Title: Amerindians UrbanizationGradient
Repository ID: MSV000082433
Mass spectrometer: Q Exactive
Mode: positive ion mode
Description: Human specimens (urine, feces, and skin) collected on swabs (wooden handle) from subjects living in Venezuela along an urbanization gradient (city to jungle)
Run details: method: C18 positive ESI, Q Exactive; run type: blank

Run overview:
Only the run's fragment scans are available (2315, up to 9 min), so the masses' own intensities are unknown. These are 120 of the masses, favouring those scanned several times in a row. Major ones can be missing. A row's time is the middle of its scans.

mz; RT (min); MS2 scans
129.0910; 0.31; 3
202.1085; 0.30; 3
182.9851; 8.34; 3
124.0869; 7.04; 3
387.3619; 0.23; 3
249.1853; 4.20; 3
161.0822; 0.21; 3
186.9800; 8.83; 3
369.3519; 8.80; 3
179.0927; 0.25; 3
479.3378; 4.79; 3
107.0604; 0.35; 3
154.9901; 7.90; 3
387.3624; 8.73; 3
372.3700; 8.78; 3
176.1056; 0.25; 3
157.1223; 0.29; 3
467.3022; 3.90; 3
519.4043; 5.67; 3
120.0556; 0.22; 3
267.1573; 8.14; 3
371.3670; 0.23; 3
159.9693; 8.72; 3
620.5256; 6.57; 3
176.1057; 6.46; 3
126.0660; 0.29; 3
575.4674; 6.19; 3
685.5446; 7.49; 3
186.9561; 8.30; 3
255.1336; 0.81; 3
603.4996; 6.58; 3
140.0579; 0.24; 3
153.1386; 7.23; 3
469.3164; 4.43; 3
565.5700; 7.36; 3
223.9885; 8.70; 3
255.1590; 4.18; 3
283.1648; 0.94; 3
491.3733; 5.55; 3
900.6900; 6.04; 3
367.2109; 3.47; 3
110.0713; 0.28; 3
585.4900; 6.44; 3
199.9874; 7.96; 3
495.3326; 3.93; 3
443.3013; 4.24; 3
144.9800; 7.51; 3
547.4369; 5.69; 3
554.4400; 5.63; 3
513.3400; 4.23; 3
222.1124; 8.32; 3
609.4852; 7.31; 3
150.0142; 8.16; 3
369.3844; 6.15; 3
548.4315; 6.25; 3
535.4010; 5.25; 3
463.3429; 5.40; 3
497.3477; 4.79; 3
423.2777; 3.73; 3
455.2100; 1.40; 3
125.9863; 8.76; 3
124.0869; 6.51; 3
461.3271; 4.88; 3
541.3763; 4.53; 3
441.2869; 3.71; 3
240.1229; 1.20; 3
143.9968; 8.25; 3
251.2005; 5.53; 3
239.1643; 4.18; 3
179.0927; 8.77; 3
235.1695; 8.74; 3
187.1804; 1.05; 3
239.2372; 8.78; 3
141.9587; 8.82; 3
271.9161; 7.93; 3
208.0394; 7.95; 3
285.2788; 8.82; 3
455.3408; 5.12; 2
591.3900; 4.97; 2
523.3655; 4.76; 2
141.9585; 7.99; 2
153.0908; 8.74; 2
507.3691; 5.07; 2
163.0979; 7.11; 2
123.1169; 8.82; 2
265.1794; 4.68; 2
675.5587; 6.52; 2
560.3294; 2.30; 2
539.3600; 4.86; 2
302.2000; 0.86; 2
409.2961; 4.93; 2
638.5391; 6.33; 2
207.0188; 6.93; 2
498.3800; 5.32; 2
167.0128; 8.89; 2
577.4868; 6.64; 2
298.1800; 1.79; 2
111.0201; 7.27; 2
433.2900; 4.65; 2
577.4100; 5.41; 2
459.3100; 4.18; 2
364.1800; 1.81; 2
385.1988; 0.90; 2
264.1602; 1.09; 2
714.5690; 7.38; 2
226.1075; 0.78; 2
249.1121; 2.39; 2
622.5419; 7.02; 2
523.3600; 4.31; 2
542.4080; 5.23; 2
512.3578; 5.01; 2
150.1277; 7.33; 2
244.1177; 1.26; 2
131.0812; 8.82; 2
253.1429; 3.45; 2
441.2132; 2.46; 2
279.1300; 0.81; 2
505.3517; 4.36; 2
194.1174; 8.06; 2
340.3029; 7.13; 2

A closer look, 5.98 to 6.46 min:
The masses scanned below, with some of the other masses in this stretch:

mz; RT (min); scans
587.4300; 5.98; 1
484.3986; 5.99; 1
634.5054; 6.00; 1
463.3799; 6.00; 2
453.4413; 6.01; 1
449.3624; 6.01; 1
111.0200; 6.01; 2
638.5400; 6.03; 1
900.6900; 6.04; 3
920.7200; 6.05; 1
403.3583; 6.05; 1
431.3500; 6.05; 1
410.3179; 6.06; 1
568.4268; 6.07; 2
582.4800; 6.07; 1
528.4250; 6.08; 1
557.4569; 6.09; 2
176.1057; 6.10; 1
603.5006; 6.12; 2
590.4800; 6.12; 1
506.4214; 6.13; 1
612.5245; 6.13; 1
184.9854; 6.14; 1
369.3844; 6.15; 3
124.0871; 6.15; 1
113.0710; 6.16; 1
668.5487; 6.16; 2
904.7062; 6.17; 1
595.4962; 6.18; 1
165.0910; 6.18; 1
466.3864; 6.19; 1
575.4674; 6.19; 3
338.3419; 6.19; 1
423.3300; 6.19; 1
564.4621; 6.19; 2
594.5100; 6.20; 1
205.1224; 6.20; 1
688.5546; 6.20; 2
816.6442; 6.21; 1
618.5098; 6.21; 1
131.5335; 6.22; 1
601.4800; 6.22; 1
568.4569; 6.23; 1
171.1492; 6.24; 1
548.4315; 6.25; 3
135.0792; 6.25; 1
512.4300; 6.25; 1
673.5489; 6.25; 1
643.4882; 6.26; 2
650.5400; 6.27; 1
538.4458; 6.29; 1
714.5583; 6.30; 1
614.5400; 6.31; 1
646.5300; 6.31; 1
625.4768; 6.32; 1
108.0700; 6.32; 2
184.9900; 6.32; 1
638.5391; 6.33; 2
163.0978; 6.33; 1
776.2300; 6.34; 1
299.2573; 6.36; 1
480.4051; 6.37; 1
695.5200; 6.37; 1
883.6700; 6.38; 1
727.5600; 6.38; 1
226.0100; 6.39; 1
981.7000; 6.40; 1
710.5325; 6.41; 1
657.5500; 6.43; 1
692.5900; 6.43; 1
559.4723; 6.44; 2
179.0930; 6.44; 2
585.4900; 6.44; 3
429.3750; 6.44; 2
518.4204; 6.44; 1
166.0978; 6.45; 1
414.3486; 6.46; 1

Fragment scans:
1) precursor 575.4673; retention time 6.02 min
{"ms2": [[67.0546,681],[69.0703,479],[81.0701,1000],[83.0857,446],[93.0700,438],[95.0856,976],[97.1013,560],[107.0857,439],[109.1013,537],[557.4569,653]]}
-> Best ion formula, uncertain: C36H63O5+. Estimated probability 0.86.
Peaks:
67.0546 C5H7+
69.0703 C5H9+
81.0701 C6H9+
83.0857 C6H11+
93.0700 C7H9+
95.0856 C7H11+
97.1013 C7H13+
107.0857 C8H11+
109.1013 C8H13+
557.4569 C36H61O4+ loss of H2O

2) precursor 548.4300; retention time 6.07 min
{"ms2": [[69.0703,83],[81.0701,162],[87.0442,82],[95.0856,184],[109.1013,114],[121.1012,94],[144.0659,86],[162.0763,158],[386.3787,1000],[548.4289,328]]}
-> Best ion formula, uncertain: C33H58NO5+. Estimated probability 0.78.
Peaks:
69.0703 C5H9+
81.0701 C6H9+
87.0442 C4H7O2+
95.0856 C7H11+
109.1013 C8H13+
144.0659 C6H10NO3+
162.0763 C6H12NO4+
386.3787 C27H48N+
548.4289 C33H58NO5+ precursor

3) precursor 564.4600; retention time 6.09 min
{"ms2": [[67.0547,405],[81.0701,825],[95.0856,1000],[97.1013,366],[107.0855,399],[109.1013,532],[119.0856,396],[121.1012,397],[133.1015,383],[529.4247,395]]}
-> Neutral losses: H2O + NH3 to 529.4247. By mass alone: 119.0856 C9H11+, 109.1013 C8H13+, 107.0855 C8H11+, 97.1013 C7H13+, 95.0856 C7H11+, 81.0701 C6H9+, 67.0547 C5H7+. Candidate ion formulas, none certain: C34H62NO5+, score 0.50.

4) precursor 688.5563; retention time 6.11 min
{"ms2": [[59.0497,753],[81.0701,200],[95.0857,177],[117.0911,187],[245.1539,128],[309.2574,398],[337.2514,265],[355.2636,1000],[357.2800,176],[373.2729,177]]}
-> Likely formula C42H70O6 ([M+NH4]+, ion C42H74NO6+). A better scan would help confirm this. Estimated probability 0.77.
Peaks:
59.0497 C3H7O+
81.0701 C6H9+
95.0857 C7H11+
117.0911 C6H13O2+
245.1539 C16H21O2+
309.2574 C23H33+
337.2514 C24H33O+
355.2636 C24H35O2+
357.2800 C24H37O2+
373.2729 C24H37O3+
Ranked candidates for C42H70O6 [M+NH4]+:
17% cholic acid-C18:2, CCCCCC=CCC=CCCCCCCCC(=O)OC1CCC2(C)C(C1)CC(O)C1C2CC(O)C2(C)C(C(C)CCC(=O)O)CCC12
83% none of these

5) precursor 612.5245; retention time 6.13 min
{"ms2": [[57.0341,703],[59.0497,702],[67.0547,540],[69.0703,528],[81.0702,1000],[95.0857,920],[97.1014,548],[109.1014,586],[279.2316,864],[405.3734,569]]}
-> Likely the lipid FA 36:3;O4 (C36H66O6, [M+NH4]+). Estimated probability 0.80.
Peaks:
57.0341 C3H5O+
59.0497 C3H7O+
67.0547 C5H7+
69.0703 C5H9+
81.0702 C6H9+
95.0857 C7H11+
97.1014 C7H13+
109.1014 C8H13+
279.2316 C18H31O2+
405.3734 C27H49O2+

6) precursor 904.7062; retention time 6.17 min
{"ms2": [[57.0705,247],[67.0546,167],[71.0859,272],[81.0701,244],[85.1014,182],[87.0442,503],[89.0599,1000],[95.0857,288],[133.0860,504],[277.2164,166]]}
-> By mass alone: 95.0857 C7H11+, 89.0599 C4H9O2+, 87.0442 C4H7O2+, 85.1014 C6H13+, 81.0701 C6H9+, 71.0859 C5H11+, 67.0546 C5H7+, 57.0705 C4H9+.

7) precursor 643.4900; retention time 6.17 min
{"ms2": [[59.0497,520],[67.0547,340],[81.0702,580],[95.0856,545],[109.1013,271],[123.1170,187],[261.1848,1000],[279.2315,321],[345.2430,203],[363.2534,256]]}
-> Likely formula C38H68O6 ([M+Na]+, ion C38H68NaO6+). This ion alone may not settle the call. Estimated probability 0.71.
Peaks:
59.0497 C3H7O+
67.0547 C5H7+
81.0702 C6H9+
95.0856 C7H11+
109.1013 C8H13+
123.1170 C9H15+
261.1848 C17H25O2+
345.2430 C22H33O3+

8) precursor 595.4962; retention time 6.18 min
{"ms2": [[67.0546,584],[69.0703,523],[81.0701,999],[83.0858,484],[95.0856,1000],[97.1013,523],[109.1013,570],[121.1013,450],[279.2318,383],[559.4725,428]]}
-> Comes out with scan 5, and together they fit one molecule, C36H66O6, as [M+NH4]+ there and [M+H]+ here. Going by this scan only: Candidate ion formulas, none certain: C36H67O6+, score 0.69. Top candidate: [M+H]+ of C36H66O6. Assuming C36H67O6+: assigned ions: 559.4725 C36H63O4+, 279.2318 C18H31O2+, 109.1013 C8H13+, 97.1013 C7H13+, 95.0856 C7H11+, 83.0858 C6H11+, 81.0701 C6H9+, 69.0703 C5H9+, 67.0546 C5H7+.

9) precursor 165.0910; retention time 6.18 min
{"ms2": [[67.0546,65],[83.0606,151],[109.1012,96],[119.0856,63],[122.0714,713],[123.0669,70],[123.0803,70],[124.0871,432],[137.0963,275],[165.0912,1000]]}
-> The ion is C10H13O2+. A better scan would help confirm this.

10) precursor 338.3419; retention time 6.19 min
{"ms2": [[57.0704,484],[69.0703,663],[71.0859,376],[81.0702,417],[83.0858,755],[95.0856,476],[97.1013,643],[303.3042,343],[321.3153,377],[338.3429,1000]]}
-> Likely formula C22H43NO ([M+H]+, ion C22H44NO+). Estimated probability 0.95. Likely class: Fatty Acyls.
Peaks:
57.0704 C4H9+
69.0703 C5H9+
71.0859 C5H11+
81.0702 C6H9+
83.0858 C6H11+
95.0856 C7H11+
97.1013 C7H13+
303.3042 C22H39+ loss of H2O + NH3
321.3153 C22H41O+ loss of NH3
338.3429 C22H44NO+ precursor

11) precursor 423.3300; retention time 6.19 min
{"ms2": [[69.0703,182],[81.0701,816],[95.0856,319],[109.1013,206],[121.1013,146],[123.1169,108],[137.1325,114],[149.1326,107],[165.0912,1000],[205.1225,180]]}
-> By mass alone: 149.1326 C11H17+, 137.1325 C10H17+, 123.1169 C9H15+, 109.1013 C8H13+, 95.0856 C7H11+, 81.0701 C6H9+, 69.0703 C5H9+. Candidate ion formulas, none certain: C22H47O7+, score 0.43.

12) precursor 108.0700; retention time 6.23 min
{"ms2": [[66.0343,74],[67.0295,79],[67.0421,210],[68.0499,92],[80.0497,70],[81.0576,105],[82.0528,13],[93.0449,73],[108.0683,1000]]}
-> By mass alone: 93.0449 C5H5N2+, 80.0497 C5H6N+, 68.0499 C4H6N+, 67.0295 C3H3N2+, 66.0343 C4H4N+.

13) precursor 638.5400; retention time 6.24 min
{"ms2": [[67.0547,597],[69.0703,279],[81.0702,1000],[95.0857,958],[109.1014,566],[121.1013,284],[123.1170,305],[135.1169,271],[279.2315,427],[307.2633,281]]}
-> Likely formula C38H68O6 ([M+NH4]+, ion C38H72NO6+). Estimated probability 0.78.
Peaks:
67.0547 C5H7+
69.0703 C5H9+
81.0702 C6H9+
95.0857 C7H11+
109.1014 C8H13+
123.1170 C9H15+
135.1169 C10H15+
279.2315 C18H31O2+
307.2633 C20H35O2+

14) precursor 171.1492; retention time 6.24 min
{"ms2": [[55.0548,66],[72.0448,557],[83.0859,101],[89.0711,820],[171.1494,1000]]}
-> Likely formula C9H18N2O ([M+H]+, ion C9H19N2O+). Estimated probability 0.90.
Peaks:
55.0548 C4H7+
72.0448 C3H6NO+ loss of C6H13N
83.0859 C6H11+ loss of C3H8N2O
89.0711 C3H9N2O+ loss of C6H10
171.1494 C9H19N2O+ precursor
Ranked candidates for C9H18N2O [M+H]+:
28% 3-Cyclohexyl-1,1-dimethylurea, CN(C)C(=O)NC1CCCCC1
72% none of these

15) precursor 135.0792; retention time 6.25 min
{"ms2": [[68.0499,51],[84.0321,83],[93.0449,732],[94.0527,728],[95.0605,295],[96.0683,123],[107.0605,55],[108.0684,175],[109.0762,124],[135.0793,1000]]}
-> Neutral losses: HCN to 108.0684. By mass alone: 107.0605 C6H7N2+, 95.0605 C5H7N2+, 93.0449 C5H5N2+, 68.0499 C4H6N+.

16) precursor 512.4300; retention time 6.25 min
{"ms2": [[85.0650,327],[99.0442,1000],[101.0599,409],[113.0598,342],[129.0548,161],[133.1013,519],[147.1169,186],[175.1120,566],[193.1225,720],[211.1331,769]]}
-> Likely formula C30H54O5 ([M+NH4]+, ion C30H58NO5+). Estimated probability 0.78.
Peaks:
85.0650 C5H9O+
99.0442 C5H7O2+
101.0599 C5H9O2+
113.0598 C6H9O2+
129.0548 C6H9O3+
147.1169 C11H15+
175.1120 C12H15O+
193.1225 C12H17O2+
211.1331 C12H19O3+

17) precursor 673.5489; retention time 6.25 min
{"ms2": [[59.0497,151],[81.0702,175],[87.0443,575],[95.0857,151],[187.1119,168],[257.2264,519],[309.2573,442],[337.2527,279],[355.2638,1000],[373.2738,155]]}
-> By mass alone: 95.0857 C7H11+, 87.0443 C4H7O2+, 81.0702 C6H9+, 59.0497 C3H7O+.

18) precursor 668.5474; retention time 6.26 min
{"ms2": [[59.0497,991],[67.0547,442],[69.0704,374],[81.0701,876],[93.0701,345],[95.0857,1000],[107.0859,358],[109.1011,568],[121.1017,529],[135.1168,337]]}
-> Best ion formula, uncertain: C39H74NO7+. A better scan would help confirm this. Estimated probability 0.73.
Peaks:
59.0497 C3H7O+
67.0547 C5H7+
69.0704 C5H9+
81.0701 C6H9+
93.0701 C7H9+
95.0857 C7H11+
107.0859 C8H11+
109.1011 C8H13+
135.1168 C10H15+

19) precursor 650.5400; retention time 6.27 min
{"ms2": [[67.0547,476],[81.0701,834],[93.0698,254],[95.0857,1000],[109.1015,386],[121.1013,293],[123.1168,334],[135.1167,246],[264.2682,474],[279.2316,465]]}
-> By mass alone: 135.1167 C10H15+, 123.1168 C9H15+, 109.1015 C8H13+, 95.0857 C7H11+, 93.0698 C7H9+, 81.0701 C6H9+, 67.0547 C5H7+.

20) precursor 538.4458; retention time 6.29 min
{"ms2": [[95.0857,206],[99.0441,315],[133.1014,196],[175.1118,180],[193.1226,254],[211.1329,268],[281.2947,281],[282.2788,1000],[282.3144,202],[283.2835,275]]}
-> Best ion formula, uncertain: C32H60NO5+. A better scan would help confirm this. Estimated probability 0.84.
Peaks:
95.0857 C7H11+
99.0441 C5H7O2+
175.1118 C12H15O+
193.1226 C12H17O2+
211.1329 C12H19O3+
282.2788 C18H36NO+
282.3144 C19H40N+

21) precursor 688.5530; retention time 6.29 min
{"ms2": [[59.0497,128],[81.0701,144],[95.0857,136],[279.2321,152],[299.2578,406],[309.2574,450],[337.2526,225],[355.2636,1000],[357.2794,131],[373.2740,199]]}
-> By mass alone: 95.0857 C7H11+, 81.0701 C6H9+, 59.0497 C3H7O+. Candidate ion formulas, none certain: C42H74NO6+, score 0.37.

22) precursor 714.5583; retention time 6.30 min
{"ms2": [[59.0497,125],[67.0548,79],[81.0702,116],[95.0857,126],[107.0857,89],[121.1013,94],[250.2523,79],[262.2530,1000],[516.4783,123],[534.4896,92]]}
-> By mass alone: 107.0857 C8H11+, 95.0857 C7H11+, 81.0702 C6H9+, 67.0548 C5H7+, 59.0497 C3H7O+. Candidate ion formulas, none certain: C44H77NO4P+, score 0.12.

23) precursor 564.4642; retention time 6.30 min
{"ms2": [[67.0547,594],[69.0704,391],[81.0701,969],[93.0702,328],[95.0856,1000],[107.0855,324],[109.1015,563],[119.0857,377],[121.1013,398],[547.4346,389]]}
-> Candidate ion formulas, none certain: C34H62NO5+, score 0.79. Top candidate: [M+NH4]+ of C34H58O5. Assuming C34H62NO5+: assigned ions: 547.4346 C34H59O5+, 119.0857 C9H11+, 109.1015 C8H13+, 107.0855 C8H11+, 95.0856 C7H11+, 93.0702 C7H9+, 81.0701 C6H9+, 69.0704 C5H9+, 67.0547 C5H7+.

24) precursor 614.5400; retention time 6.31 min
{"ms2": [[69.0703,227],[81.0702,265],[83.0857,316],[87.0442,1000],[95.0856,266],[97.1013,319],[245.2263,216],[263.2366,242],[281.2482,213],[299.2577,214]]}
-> A weak lead: FA 36:2;O4, C36H68O6, [M+NH4]+. Estimated probability 0.59.
Peaks:
69.0703 C5H9+
81.0702 C6H9+
83.0857 C6H11+
87.0442 C4H7O2+
95.0856 C7H11+
97.1013 C7H13+
245.2263 C18H29+
263.2366 C18H31O+
281.2482 C18H33O2+
299.2577 C18H35O3+

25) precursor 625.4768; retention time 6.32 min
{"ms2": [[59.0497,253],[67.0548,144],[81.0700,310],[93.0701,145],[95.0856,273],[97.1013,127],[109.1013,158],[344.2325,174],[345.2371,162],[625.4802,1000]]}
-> By mass alone: 109.1013 C8H13+, 97.1013 C7H13+, 95.0856 C7H11+, 93.0701 C7H9+, 81.0700 C6H9+, 67.0548 C5H7+, 59.0497 C3H7O+. Candidate ion formulas, none certain: C35H65N2O7+, score 0.15.

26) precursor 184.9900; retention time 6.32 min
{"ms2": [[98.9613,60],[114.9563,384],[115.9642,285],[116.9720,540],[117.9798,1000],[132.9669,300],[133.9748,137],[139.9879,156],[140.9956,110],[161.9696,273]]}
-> Likely inorganic or metal-containing ion. Estimated probability 0.80.

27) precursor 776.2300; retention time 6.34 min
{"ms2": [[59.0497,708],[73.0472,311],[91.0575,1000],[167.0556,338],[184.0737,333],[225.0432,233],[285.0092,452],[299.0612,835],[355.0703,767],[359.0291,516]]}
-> Likely siloxane background ion. Estimated probability 0.95.

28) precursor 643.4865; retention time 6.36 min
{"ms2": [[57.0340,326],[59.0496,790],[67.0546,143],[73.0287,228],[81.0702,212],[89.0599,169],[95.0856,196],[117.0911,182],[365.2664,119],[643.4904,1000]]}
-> Best ion formula, uncertain: C38H68NaO6+. This ion alone may not settle the call. Estimated probability 0.53.
Peaks:
57.0340 C3H5O+
59.0496 C3H7O+
67.0546 C5H7+
73.0287 C3H5O2+
81.0702 C6H9+
95.0856 C7H11+
117.0911 C6H13O2+
365.2664 C20H38NaO4+
643.4904 C38H68NaO6+ precursor

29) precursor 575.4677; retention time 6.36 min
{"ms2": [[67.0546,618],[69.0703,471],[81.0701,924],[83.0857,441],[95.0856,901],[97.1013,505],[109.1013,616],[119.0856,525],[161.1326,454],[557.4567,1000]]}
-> Best ion formula, uncertain: C36H63O5+. Estimated probability 0.86. Likely class: Glycerolipids.
Peaks:
67.0546 C5H7+
69.0703 C5H9+
81.0701 C6H9+
83.0857 C6H11+
95.0856 C7H11+
97.1013 C7H13+
109.1013 C8H13+
119.0856 C9H11+
161.1326 C12H17+
557.4567 C36H61O4+ loss of H2O

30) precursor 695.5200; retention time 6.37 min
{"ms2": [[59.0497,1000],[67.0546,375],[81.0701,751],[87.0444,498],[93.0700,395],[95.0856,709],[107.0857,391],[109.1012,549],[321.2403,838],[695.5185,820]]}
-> By mass alone: 109.1012 C8H13+, 107.0857 C8H11+, 95.0856 C7H11+, 93.0700 C7H9+, 87.0444 C4H7O2+, 81.0701 C6H9+, 67.0546 C5H7+, 59.0497 C3H7O+. Candidate ion formulas, none certain: C39H71N2O8+, score 0.12.

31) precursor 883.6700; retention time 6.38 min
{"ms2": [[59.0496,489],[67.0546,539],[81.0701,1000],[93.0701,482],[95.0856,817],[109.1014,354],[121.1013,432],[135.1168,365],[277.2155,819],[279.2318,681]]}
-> By mass alone: 135.1168 C10H15+, 109.1014 C8H13+, 95.0856 C7H11+, 93.0701 C7H9+, 81.0701 C6H9+, 67.0546 C5H7+, 59.0496 C3H7O+.

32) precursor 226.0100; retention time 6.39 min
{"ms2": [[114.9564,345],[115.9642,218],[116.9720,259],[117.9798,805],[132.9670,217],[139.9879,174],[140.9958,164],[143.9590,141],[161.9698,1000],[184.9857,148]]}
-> Likely inorganic or metal-containing ion. Estimated probability 0.80.

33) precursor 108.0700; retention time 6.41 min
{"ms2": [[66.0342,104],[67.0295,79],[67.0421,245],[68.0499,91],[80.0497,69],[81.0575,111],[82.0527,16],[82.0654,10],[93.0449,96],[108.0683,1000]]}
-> By mass alone: 93.0449 C5H5N2+, 80.0497 C5H6N+, 68.0499 C4H6N+, 67.0295 C3H3N2+, 66.0342 C4H4N+.

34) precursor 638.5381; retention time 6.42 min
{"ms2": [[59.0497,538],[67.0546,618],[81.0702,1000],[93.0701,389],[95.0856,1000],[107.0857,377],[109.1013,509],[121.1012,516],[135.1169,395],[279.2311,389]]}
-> Likely formula C38H68O6 ([M+NH4]+, ion C38H72NO6+). Estimated probability 0.77.
Peaks:
59.0497 C3H7O+
67.0546 C5H7+
81.0702 C6H9+
93.0701 C7H9+
95.0856 C7H11+
107.0857 C8H11+
109.1013 C8H13+
135.1169 C10H15+
279.2311 C18H31O2+

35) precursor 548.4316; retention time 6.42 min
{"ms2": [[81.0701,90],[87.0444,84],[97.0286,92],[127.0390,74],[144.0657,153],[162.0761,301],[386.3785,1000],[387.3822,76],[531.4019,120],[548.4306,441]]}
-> Best ion formula, uncertain: C33H58NO5+. Estimated probability 0.78.
Peaks:
81.0701 C6H9+
87.0444 C4H7O2+
97.0286 C5H5O2+
127.0390 C6H7O3+
144.0657 C6H10NO3+
162.0761 C6H12NO4+
386.3785 C27H48N+
531.4019 C33H55O5+ loss of NH3
548.4306 C33H58NO5+ precursor

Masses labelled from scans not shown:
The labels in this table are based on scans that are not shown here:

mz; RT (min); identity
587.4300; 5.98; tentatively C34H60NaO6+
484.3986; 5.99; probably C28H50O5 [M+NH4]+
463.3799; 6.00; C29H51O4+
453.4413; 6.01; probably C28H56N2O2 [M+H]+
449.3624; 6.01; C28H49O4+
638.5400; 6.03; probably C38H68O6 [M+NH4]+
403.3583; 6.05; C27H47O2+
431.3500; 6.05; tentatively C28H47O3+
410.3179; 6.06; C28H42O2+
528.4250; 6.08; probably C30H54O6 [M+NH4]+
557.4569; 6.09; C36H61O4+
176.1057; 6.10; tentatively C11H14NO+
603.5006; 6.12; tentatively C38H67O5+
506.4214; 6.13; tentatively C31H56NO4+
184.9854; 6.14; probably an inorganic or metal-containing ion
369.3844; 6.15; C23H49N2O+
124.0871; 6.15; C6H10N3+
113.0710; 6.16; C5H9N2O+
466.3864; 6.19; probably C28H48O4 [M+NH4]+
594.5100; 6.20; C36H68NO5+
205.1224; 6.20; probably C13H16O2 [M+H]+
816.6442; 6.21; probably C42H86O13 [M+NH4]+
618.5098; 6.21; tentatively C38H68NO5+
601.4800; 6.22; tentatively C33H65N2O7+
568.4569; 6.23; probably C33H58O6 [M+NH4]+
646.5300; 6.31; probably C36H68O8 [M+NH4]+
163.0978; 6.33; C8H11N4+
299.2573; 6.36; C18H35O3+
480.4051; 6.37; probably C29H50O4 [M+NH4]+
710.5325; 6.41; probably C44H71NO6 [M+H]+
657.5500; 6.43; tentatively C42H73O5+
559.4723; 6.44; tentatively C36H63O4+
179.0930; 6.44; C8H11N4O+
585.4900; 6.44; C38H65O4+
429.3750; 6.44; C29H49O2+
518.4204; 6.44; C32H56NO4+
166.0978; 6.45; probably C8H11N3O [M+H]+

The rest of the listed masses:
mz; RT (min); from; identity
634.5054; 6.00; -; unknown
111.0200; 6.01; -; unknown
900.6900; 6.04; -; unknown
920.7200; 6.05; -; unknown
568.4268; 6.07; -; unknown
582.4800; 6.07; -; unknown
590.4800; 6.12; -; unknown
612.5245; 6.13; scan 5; likely FA 36:3;O4, C36H66O6 [M+NH4]+
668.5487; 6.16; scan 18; tentatively C39H74NO7+
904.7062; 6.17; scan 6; unknown
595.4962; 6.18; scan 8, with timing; probably [M+H]+ of the molecule that gives 612.5245 (likely FA 36:3;O4)
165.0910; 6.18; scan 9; probably C10H13O2+
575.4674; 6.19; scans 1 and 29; tentatively C36H63O5+
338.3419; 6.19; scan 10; probably C22H43NO [M+H]+
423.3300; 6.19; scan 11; unknown
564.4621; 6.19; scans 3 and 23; unknown
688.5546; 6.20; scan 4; probably C42H70O6 [M+NH4]+
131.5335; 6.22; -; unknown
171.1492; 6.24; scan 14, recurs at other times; probably C9H18N2O [M+H]+ (perhaps background, or a peak's tail)
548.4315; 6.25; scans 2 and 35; tentatively C33H58NO5+
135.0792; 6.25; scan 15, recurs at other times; unknown (perhaps background, or a peak's tail)
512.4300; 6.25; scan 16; probably C30H54O5 [M+NH4]+
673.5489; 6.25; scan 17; unknown
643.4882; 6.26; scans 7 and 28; probably C38H68O6 [M+Na]+
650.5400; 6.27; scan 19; unknown
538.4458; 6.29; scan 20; tentatively C32H60NO5+
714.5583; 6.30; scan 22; unknown
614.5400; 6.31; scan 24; tentatively FA 36:2;O4, C36H68O6 [M+NH4]+
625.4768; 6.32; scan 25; unknown
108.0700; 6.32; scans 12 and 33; unknown
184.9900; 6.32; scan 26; probably an inorganic or metal-containing ion
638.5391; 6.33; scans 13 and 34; probably C38H68O6 [M+NH4]+
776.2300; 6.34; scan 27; probably a siloxane background ion
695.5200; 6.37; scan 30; unknown
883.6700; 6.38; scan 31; unknown
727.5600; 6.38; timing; probably [M+NH4]+ of the molecule that gives 710.5325 (C44H71NO6)
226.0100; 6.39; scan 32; probably an inorganic or metal-containing ion
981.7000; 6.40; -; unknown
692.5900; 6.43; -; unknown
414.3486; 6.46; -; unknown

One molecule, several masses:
- At 6.13 min, 2 masses probably come from one molecule, likely FA 36:3;O4 (C36H66O6): 612.5245 [M+NH4]+ and 595.4962 [M+H]+.
- At 6.41 min, 2 masses probably come from one molecule, C44H71NO6: 710.5325 [M+H]+ and 727.5600 [M+NH4]+.